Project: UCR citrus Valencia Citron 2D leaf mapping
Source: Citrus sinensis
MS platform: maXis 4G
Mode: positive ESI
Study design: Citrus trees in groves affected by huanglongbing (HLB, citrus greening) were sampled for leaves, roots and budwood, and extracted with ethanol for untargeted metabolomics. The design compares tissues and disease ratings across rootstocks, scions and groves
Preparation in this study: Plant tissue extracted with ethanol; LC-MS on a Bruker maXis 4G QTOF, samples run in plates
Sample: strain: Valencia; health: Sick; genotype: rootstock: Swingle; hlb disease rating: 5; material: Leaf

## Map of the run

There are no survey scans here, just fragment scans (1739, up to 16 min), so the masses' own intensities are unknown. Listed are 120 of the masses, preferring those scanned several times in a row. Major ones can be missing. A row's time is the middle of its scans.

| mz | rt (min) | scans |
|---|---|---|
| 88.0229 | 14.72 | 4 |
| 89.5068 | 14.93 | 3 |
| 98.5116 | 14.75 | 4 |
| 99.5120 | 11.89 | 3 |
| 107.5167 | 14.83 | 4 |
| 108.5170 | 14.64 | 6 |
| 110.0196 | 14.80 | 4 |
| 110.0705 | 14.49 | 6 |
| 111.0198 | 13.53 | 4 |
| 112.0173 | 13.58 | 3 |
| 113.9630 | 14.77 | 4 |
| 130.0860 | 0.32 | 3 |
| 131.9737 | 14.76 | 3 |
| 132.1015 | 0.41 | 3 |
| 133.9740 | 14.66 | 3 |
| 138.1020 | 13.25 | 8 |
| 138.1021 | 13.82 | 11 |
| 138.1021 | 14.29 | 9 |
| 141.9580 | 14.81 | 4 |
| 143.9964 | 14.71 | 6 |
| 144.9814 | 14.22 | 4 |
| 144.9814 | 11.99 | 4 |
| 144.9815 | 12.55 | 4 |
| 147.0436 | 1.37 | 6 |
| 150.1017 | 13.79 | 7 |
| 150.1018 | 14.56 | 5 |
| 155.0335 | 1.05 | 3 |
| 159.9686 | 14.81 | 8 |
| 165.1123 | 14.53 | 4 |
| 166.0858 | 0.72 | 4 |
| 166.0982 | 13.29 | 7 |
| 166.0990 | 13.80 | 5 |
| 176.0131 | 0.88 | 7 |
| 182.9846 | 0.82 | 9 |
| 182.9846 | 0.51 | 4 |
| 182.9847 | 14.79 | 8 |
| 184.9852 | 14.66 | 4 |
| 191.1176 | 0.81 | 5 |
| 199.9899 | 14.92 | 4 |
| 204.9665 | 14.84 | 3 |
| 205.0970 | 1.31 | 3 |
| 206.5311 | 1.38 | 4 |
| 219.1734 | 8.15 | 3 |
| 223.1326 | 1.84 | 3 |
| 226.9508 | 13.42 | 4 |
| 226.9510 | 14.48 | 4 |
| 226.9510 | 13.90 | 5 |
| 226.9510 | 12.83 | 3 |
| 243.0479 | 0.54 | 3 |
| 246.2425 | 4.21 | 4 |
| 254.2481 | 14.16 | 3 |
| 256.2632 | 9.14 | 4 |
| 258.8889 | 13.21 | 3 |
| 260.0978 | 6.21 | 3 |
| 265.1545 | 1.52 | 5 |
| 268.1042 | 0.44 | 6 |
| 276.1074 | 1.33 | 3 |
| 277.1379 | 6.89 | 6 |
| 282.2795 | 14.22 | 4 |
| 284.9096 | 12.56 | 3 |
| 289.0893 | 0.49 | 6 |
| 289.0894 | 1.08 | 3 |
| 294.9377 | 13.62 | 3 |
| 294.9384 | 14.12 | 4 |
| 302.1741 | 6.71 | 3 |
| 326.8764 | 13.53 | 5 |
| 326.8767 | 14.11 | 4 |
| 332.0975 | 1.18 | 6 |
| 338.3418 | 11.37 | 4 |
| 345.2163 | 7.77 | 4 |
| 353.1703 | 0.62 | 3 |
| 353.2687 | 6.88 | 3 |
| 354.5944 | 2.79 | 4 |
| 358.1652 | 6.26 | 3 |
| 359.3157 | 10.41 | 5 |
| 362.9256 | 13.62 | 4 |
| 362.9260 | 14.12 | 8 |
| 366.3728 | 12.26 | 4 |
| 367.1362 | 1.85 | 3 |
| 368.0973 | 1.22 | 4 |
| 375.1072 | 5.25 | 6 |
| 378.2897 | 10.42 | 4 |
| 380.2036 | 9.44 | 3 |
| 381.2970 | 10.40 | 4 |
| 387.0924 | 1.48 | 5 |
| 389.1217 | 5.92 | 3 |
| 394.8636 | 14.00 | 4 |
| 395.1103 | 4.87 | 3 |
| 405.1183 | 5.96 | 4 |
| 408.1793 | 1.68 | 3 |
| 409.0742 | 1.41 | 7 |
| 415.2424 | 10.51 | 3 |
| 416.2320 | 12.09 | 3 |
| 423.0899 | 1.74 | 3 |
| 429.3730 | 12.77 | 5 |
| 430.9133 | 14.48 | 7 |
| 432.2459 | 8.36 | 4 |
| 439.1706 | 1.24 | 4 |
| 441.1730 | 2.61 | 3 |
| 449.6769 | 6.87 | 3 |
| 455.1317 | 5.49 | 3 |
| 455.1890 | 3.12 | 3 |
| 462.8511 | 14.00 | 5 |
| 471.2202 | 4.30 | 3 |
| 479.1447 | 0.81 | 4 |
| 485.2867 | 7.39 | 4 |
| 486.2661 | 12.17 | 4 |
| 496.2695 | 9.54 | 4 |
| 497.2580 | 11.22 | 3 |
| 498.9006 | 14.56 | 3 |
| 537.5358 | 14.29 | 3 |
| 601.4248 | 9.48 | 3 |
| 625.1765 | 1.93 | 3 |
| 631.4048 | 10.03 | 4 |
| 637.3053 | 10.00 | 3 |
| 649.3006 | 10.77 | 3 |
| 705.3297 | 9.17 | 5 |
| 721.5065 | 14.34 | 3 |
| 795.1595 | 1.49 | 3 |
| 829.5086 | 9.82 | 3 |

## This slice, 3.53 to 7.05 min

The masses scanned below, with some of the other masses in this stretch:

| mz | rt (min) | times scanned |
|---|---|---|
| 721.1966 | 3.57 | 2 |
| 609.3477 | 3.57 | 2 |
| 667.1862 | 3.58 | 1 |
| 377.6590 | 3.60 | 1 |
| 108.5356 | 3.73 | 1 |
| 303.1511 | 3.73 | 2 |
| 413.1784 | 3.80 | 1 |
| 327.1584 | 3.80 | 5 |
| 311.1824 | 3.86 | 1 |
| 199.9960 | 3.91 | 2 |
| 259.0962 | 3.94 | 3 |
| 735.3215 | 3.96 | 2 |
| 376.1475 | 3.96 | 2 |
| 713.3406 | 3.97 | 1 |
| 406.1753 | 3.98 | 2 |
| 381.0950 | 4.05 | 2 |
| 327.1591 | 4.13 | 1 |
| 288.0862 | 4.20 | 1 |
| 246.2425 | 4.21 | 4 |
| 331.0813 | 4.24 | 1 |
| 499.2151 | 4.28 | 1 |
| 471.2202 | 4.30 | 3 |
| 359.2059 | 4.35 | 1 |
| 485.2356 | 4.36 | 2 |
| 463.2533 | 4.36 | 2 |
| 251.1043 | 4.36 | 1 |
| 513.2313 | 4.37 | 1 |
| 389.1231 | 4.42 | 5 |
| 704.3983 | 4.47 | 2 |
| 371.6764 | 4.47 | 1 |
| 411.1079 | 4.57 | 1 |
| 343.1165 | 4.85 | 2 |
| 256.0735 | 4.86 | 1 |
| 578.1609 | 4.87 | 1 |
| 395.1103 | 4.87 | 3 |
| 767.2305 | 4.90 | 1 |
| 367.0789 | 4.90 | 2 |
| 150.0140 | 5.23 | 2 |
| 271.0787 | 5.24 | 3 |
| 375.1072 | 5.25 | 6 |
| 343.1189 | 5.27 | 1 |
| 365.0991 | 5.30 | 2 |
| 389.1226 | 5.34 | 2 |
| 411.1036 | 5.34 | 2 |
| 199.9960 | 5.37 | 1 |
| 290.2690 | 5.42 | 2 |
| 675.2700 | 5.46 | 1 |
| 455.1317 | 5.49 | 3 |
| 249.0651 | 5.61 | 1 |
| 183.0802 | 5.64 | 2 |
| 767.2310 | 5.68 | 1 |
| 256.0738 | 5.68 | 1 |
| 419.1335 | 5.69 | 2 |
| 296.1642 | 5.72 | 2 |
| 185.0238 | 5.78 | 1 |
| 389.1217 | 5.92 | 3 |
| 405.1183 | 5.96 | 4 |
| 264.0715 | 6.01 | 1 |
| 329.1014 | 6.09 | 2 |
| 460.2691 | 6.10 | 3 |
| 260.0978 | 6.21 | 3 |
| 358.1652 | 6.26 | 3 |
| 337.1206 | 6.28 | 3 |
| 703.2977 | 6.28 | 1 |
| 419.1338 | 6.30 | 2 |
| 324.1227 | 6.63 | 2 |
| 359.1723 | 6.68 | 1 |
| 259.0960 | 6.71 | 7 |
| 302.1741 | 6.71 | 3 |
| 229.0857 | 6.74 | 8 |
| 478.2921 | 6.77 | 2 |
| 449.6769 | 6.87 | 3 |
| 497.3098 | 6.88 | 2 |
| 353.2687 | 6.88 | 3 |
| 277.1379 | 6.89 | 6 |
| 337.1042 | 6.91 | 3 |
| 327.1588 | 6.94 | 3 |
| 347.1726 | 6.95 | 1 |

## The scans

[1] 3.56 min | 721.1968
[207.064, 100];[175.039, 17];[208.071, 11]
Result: Best ion formula, uncertain: C33H37O18+. (p = 0.67).
Peak assignments:
175.039 C10H7O3+
207.064 C11H11O4+

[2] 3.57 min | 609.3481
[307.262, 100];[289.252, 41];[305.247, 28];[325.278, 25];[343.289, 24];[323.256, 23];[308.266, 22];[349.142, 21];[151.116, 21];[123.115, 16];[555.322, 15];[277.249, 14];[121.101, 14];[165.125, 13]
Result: Best ion formula, uncertain: C29H53O13+. This ion alone may not settle the call. (p = 0.66).
Peak assignments:
121.101 C9H13+
123.115 C9H15+
289.252 C20H33O+
305.247 C20H33O2+
307.262 C20H35O2+
323.256 C20H35O3+

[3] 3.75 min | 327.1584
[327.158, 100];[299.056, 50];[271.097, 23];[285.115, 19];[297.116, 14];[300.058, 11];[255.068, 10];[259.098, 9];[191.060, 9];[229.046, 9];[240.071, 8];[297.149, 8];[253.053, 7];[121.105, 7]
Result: Best ion formula, uncertain: C20H23O4+. A better scan would help confirm this.

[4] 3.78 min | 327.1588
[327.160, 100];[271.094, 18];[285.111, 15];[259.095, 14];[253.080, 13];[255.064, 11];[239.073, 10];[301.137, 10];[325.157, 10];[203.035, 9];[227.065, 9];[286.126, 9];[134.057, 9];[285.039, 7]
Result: Composition C20H23O4+; not identified further.

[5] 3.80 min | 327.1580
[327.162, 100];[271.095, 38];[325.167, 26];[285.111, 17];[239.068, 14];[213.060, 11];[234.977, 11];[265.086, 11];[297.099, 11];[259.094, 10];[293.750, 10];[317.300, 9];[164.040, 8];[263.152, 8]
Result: Precursor loses C3H6 to 285.111, C4H8 to 271.095, C5H8 to 259.094. Formula: undetermined. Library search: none.

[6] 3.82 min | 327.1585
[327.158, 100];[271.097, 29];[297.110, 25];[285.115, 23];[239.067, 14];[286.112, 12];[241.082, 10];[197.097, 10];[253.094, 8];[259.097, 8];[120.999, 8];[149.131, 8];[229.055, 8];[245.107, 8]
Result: Likely formula C20H22O4 ([M+H]+, ion C20H23O4+).

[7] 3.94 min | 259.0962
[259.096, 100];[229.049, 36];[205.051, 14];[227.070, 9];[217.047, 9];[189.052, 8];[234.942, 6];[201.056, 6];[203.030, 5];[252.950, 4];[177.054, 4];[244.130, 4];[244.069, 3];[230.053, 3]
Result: Likely formula C15H14O4 ([M+H]+, ion C15H15O4+). A better scan would help confirm this. (p = 0.77).
Peak assignments:
177.054 C10H9O3+
201.056 C12H9O3+
205.051 C11H9O4+
227.070 C14H11O3+
229.049 C13H9O4+
259.096 precursor
Possible structures for C15H14O4 [M+H]+ (probability):
4-methoxy-8,8-dimethylpyrano[2,3-f]chromen-2-one, COc1cc(=O)oc2c3c(ccc12)OC(C)(C)C=C3 0.09
Alloxanthoxyletin, COc1cc2oc(=O)ccc2c2c1C=CC(C)(C)O2 0.06
5-Methoxyseselin, COc1cc2c(c3oc(=O)ccc13)C=CC(C)(C)O2 0.03
something else 0.82

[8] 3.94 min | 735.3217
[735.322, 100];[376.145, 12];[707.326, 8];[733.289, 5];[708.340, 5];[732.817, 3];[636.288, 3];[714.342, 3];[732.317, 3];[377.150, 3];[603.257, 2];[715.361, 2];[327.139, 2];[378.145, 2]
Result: [M+Na]+ of C37H44N8O7; a weak lead is Citrusin II, CC1NC(=O)C2CCCN2C(=O)CNC(=O)CNC(=O)C(Cc2c[nH]c3ccccc23)NC(=O)C(Cc2ccccc2)NC(=O)C2CCCN2C1=O or something close to it. A better scan would help confirm this. (p = 0.50).
Peak assignments:
707.326 C36H44N8NaO6+
735.322 precursor

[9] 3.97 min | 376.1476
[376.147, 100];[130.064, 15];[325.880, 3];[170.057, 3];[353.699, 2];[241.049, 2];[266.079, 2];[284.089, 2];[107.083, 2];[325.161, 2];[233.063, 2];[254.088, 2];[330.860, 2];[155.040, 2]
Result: Best ion formula, uncertain: C22H22N3OS+. A better scan would help confirm this.

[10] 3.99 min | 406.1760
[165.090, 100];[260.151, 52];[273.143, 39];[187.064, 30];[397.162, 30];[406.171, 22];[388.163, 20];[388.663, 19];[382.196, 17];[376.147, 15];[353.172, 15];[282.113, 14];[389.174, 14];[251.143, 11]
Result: Precursor loses H2O to 388.163. Formula: undetermined. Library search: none.

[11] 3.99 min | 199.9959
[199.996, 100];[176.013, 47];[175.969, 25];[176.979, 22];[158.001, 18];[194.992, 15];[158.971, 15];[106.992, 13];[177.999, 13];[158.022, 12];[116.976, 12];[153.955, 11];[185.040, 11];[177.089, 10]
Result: Precursor loses C2H6O to 153.955. Formula: undetermined. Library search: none.

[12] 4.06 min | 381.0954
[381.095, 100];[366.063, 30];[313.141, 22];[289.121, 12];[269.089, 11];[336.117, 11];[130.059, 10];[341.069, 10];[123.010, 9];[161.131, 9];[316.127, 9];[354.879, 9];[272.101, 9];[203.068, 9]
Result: Best ion formula, uncertain: C19H18NaO7+. A better scan would help confirm this.

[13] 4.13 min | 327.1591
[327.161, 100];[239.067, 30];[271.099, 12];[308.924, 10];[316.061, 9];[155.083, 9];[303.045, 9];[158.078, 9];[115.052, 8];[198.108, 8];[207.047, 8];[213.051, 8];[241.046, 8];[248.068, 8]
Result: Composition C20H23O4+; not identified further. A better scan would help confirm this.

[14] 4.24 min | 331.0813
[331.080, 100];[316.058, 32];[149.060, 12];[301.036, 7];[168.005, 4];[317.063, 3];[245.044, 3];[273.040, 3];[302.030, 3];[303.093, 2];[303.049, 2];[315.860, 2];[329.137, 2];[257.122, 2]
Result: Composition C17H15O7+; not identified further. (p = 0.99). Class: Flavonoids.
Peak assignments:
149.060 C9H9O2+
245.044 C13H9O5+
273.040 C14H9O6+
301.036 C15H9O7+
303.049 C15H11O7+
331.080 precursor

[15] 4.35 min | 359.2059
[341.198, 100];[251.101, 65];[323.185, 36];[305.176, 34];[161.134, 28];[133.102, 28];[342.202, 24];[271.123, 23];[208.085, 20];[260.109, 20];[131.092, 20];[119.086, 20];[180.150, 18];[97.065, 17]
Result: Precursor loses 2 H2O to 323.185, 3 H2O to 305.176. By mass alone: 133.102 C10H13+, 119.086 C9H11+. Formula: undetermined. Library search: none.

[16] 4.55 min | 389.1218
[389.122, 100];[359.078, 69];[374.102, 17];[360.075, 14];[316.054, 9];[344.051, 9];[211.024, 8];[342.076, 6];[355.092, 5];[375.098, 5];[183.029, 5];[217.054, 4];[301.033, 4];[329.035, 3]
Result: Likely formula C20H20O8 ([M+H]+, ion C20H21O8+). (p = 0.94).
Peak assignments:
183.029 C8H7O5+
211.024 C9H7O6+
301.033 C15H9O7+
359.078 C18H15O8+
389.122 precursor

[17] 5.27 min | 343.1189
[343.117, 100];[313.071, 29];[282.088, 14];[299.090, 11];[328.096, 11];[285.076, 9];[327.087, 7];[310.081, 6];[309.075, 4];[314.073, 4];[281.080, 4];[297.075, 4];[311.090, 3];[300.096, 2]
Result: Level 2: Scutellarein tetramethyl ether | C19H18O6 | [M+H]+ | COc1ccc(-c2cc(=O)c3c(OC)c(OC)c(OC)cc3o2)cc1.
Peak assignments:
281.080 C17H13O4+
285.076 C16H13O5+
297.075 C17H13O5+
299.090 C17H15O5+
309.075 C18H13O5+
311.090 C18H15O5+
313.071 C17H13O6+
327.087 C18H15O6+
343.117 precursor

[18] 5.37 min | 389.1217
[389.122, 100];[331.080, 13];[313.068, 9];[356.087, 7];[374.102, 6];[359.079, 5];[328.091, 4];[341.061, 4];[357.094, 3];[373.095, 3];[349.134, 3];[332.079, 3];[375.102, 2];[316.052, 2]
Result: Artemetin, COc1ccc(-c2oc3cc(OC)c(OC)c(O)c3c(=O)c2OC)cc1OC or a close isomer (C20H20O8, [M+H]+). (p = 0.94).
Peak assignments:
313.068 C17H13O6+
331.080 C17H15O7+
357.094 C19H17O7+
373.095 C19H17O8+
389.122 precursor
Possible structures for C20H20O8 [M+H]+ (probability):
Artemetin, COc1ccc(-c2oc3cc(OC)c(OC)c(O)c3c(=O)c2OC)cc1OC 0.21
something else 0.79

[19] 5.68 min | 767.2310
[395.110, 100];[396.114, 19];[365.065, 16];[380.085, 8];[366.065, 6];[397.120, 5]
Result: Composition C40H40NaO14+; not identified further. (p = 1.00)

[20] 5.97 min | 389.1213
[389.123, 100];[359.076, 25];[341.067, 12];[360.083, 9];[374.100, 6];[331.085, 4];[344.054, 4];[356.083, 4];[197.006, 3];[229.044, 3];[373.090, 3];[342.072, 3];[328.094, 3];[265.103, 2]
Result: 5-Demethylnobiletin, COc1ccc(-c2cc(=O)c3c(O)c(OC)c(OC)c(OC)c3o2)cc1OC or a close isomer (C20H20O8, [M+H]+). (p = 0.95). Class: Flavonoids.
Peak assignments:
341.067 C18H13O7+
359.076 C18H15O8+
373.090 C19H17O8+
389.123 precursor
Possible structures for C20H20O8 [M+H]+ (probability):
5-Demethylnobiletin, COc1ccc(-c2cc(=O)c3c(O)c(OC)c(OC)c(OC)c3o2)cc1OC 0.42
UNII-8YB4C23QVN, COc1ccc(-c2cc(=O)c3c(OC)c(OC)c(O)c(OC)c3o2)cc1OC 0.07
something else 0.51

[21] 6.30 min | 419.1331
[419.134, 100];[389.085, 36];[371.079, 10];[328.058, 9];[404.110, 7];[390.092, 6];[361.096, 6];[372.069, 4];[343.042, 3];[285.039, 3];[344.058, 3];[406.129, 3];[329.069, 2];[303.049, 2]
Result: Likely formula C21H22O9 ([M+H]+, ion C21H23O9+). (p = 0.95). Class: Flavonoids.
Peak assignments:
285.039 C15H9O6+
303.049 C15H11O7+
371.079 C19H15O8+
389.085 C19H17O9+
419.134 precursor
Possible structures for C21H22O9 [M+H]+ (probability):
Natsudaidain, COc1ccc(-c2oc3c(OC)c(OC)c(OC)c(OC)c3c(=O)c2O)cc1OC 0.10
8-Hydroxy-3,5,7,3',4',5'-hexamethoxyflavone, COc1cc(-c2oc3c(O)c(OC)cc(OC)c3c(=O)c2OC)cc(OC)c1OC 0.07
Grantioidinin, COc1ccc(OC)c(-c2oc3c(OC)c(OC)c(OC)c(O)c3c(=O)c2OC)c1 0.03
something else 0.80

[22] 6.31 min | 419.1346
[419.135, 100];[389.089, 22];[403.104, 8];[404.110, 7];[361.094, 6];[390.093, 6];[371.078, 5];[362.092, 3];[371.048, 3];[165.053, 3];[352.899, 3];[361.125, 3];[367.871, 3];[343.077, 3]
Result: Likely formula C21H22O9 ([M+H]+, ion C21H23O9+). (p = 0.92).
Peak assignments:
361.094 C18H17O8+
361.125 C19H21O7+
371.078 C19H15O8+
389.089 C19H17O9+
403.104 C20H19O9+
419.135 precursor
Possible structures for C21H22O9 [M+H]+ (probability):
Natsudaidain, COc1ccc(-c2oc3c(OC)c(OC)c(OC)c(OC)c3c(=O)c2O)cc1OC 0.07
8-Hydroxy-3,5,7,3',4',5'-hexamethoxyflavone, COc1cc(-c2oc3c(O)c(OC)cc(OC)c3c(=O)c2OC)cc(OC)c1OC 0.05
COc1cc(-c2oc3cc(OC)c(OC)c(O)c3c(=O)c2OC)cc(OC)c1OC 0.04
5-Hydroxy-3,6,7,2',4',5'-hexamethoxyflavone, COc1cc(OC)c(-c2oc3cc(OC)c(OC)c(O)c3c(=O)c2OC)cc1OC 0.03
something else 0.81

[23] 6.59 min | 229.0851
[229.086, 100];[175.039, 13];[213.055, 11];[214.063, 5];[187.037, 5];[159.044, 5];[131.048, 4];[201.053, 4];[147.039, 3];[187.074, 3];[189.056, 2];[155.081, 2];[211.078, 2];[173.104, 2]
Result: Likely formula C14H12O3 ([M+H]+, ion C14H13O3+). (p = 0.93).
Peak assignments:
131.048 C9H7O+
159.044 C10H7O2+
175.039 C10H7O3+
187.074 C12H11O2+
189.056 C11H9O3+
201.053 C12H9O3+
213.055 C13H9O3+
229.086 precursor
Possible structures for C14H12O3 [M+H]+ (probability):
Seselin, CC1(C)C=Cc2c(ccc3ccc(=O)oc23)O1 0.19
Xanthyletin, CC1(C)C=Cc2cc3ccc(=O)oc3cc2O1 0.11
something else 0.70

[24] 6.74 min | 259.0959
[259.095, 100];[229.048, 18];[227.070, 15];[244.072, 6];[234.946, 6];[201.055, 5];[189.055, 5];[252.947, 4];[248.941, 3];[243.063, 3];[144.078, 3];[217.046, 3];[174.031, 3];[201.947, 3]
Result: Composition C15H15O4+; not identified further. (p = 0.98).
Peak assignments:
189.055 C11H9O3+
201.055 C12H9O3+
227.070 C14H11O3+
229.048 C13H9O4+
243.063 C14H11O4+
259.095 precursor
Possible structures for C15H14O4 [M+H]+ (probability):
5-Methoxyseselin, COc1cc2c(c3oc(=O)ccc13)C=CC(C)(C)O2 0.10
Xanthoxyletin, COc1c2c(cc3oc(=O)ccc13)OC(C)(C)C=C2 0.06
Alloxanthoxyletin, COc1cc2oc(=O)ccc2c2c1C=CC(C)(C)O2 0.03
something else 0.81

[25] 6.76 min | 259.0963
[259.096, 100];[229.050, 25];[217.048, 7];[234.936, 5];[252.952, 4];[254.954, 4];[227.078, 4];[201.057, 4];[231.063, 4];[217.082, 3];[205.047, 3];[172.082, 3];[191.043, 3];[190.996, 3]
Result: Composition C15H15O4+; not identified further.

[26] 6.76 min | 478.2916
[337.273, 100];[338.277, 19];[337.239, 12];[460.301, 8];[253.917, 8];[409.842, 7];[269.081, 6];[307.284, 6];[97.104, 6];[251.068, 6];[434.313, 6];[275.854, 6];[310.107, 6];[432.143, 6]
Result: lysophosphatidylethanolamine; LPE 18:2; C23H44NO7P; [M+H]+.
Peak assignments:
310.107 C11H21NO7P+
337.239 C20H33O4+
337.273 C21H37O3+

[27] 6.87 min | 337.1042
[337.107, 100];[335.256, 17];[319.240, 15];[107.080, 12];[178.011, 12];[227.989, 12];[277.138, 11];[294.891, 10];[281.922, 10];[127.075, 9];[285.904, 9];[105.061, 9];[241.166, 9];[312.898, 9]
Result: Best ion formula, uncertain: C20H17O5+. A better scan would help confirm this.

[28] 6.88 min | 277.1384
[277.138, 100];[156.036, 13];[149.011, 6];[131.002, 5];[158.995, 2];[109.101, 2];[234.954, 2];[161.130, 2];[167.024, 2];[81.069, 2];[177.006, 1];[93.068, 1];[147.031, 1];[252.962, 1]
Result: By mass alone: 109.101 C8H13+. Formula: undetermined. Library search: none.

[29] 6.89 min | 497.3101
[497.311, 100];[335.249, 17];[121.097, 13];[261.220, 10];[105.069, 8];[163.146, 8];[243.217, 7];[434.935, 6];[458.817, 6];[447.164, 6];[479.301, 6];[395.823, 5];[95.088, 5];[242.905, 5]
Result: Best ion formula, uncertain: C27H45O8+.

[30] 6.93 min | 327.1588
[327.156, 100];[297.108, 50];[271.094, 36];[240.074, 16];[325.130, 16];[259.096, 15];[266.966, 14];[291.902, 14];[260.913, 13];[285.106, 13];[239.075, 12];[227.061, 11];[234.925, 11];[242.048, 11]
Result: Composition C20H23O4+; not identified further. A better scan would help confirm this. Much of the strong signal is not assigned to this ion.

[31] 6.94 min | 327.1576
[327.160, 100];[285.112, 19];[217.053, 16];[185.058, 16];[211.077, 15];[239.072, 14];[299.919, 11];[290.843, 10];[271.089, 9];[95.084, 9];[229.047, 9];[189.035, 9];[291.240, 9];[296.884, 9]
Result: Composition C20H23O4+; not identified further. A better scan would help confirm this.

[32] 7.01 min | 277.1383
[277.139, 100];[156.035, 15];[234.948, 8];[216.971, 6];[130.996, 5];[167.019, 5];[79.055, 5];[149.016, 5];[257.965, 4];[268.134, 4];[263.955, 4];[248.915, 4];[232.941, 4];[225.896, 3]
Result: By mass alone: 79.055 C6H7+. Formula: undetermined. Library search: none.

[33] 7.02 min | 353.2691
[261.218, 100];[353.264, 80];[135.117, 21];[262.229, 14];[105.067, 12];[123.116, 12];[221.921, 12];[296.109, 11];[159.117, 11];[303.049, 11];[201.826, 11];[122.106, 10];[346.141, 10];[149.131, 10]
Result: By mass alone: 135.117 C10H15+. Formula: undetermined. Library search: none.

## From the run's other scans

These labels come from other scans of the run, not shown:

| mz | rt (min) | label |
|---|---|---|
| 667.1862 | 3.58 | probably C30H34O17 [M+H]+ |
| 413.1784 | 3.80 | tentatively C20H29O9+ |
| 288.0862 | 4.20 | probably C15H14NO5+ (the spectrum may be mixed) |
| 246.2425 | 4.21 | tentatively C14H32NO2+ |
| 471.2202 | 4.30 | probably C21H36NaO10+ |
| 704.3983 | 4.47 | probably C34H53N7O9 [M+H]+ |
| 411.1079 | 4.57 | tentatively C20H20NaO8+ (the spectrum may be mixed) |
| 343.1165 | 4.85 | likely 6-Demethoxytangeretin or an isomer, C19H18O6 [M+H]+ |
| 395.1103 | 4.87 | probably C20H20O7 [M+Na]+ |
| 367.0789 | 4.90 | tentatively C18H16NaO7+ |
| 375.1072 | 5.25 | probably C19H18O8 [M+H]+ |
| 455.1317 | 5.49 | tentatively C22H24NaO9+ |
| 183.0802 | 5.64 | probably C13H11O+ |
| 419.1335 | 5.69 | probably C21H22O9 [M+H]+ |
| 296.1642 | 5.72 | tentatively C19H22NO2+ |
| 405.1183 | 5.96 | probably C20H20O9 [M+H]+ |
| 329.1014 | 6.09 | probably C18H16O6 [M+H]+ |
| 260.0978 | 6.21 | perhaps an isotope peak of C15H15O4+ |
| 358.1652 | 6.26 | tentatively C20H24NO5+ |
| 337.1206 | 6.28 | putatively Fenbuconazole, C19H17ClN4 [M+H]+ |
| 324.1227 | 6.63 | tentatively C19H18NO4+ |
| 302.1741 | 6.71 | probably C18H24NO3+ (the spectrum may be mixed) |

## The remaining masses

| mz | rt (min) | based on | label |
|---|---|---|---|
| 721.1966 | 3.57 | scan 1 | tentatively C33H37O18+ |
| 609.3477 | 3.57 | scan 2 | tentatively C29H53O13+ |
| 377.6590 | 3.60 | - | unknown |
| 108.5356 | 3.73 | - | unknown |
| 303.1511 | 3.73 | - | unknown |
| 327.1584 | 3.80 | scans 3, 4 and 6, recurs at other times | probably C20H22O4 [M+H]+ (perhaps background, or a peak's tail) |
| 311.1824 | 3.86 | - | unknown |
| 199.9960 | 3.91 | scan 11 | unknown |
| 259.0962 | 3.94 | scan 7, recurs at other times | probably C15H14O4 [M+H]+ (perhaps background, or a peak's tail) |
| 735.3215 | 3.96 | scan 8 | tentatively Citrusin II or an isomer, C37H44N8O7 [M+Na]+ |
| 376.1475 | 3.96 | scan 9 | tentatively C22H22N3OS+ |
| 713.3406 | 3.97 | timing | probably [M+H]+ of the molecule that gives 735.3215 (tentatively Citrusin II or an isomer) |
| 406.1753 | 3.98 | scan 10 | unknown |
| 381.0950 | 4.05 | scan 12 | tentatively C19H18NaO7+ |
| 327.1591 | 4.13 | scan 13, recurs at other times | probably C20H23O4+ (perhaps background, or a peak's tail) |
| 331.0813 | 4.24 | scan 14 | C17H15O7+ |
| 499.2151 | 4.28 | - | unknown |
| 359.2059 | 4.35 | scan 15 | unknown |
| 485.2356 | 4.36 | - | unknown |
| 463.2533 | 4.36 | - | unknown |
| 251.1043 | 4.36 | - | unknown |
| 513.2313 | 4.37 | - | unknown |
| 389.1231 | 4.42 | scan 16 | probably C20H20O8 [M+H]+ |
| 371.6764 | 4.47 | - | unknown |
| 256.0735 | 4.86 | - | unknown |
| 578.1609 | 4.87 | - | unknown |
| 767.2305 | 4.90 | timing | probably [2M+Na]+ of the molecule that gives 395.1103 (C20H20O7) |
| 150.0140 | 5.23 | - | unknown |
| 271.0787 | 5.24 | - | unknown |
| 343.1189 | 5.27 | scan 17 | putatively Scutellarein tetramethyl ether, C19H18O6 [M+H]+ |
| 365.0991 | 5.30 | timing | probably [M+Na]+ of the molecule that gives 343.1189 (putatively Scutellarein tetramethyl ether) |
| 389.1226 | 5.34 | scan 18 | Artemetin or an isomer, C20H20O8 [M+H]+ |
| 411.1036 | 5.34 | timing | probably [M+Na]+ of the molecule that gives 389.1226 (Artemetin or an isomer) |
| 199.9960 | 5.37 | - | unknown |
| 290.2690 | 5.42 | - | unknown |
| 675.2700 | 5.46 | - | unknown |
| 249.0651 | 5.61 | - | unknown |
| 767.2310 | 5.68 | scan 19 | C40H40NaO14+ |
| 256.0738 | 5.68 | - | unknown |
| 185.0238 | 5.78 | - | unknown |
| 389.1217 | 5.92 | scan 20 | 5-Demethylnobiletin or an isomer, C20H20O8 [M+H]+ |
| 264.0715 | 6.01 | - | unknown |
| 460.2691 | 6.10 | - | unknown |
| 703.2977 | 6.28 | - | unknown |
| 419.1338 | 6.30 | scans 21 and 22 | probably C21H22O9 [M+H]+ |
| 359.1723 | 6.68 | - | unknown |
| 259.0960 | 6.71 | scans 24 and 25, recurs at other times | C15H15O4+ (perhaps background, or a peak's tail) |
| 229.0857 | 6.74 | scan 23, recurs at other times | probably C14H12O3 [M+H]+ (perhaps background, or a peak's tail) |
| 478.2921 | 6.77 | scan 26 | LPE 18:2, C23H44NO7P [M+H]+ |
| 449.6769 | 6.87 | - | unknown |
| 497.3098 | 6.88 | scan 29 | tentatively C27H45O8+ |
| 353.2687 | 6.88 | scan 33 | unknown |
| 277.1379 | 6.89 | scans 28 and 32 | unknown |
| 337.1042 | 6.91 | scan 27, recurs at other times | tentatively C20H17O5+ (perhaps background, or a peak's tail) |
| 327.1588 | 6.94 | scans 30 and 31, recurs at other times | probably C20H23O4+ (the spectrum may be mixed) (perhaps background, or a peak's tail) |
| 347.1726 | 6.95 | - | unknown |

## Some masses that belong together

- At 3.96 min, 2 masses probably come from one molecule, tentatively Citrusin II or an isomer (C37H44N8O7): 735.3215 [M+Na]+ and 713.3406 [M+H]+.
- At 4.87 min, 2 masses probably come from one molecule, C20H20O7: 395.1103 [M+Na]+ and 767.2305 [2M+Na]+.
- At 5.27 min, 2 masses probably come from one molecule, putatively Scutellarein tetramethyl ether (C19H18O6): 343.1189 [M+H]+ and 365.0991 [M+Na]+.
- At 5.34 min, 2 masses probably come from one molecule, Artemetin or an isomer (C20H20O8): 389.1226 [M+H]+ and 411.1036 [M+Na]+.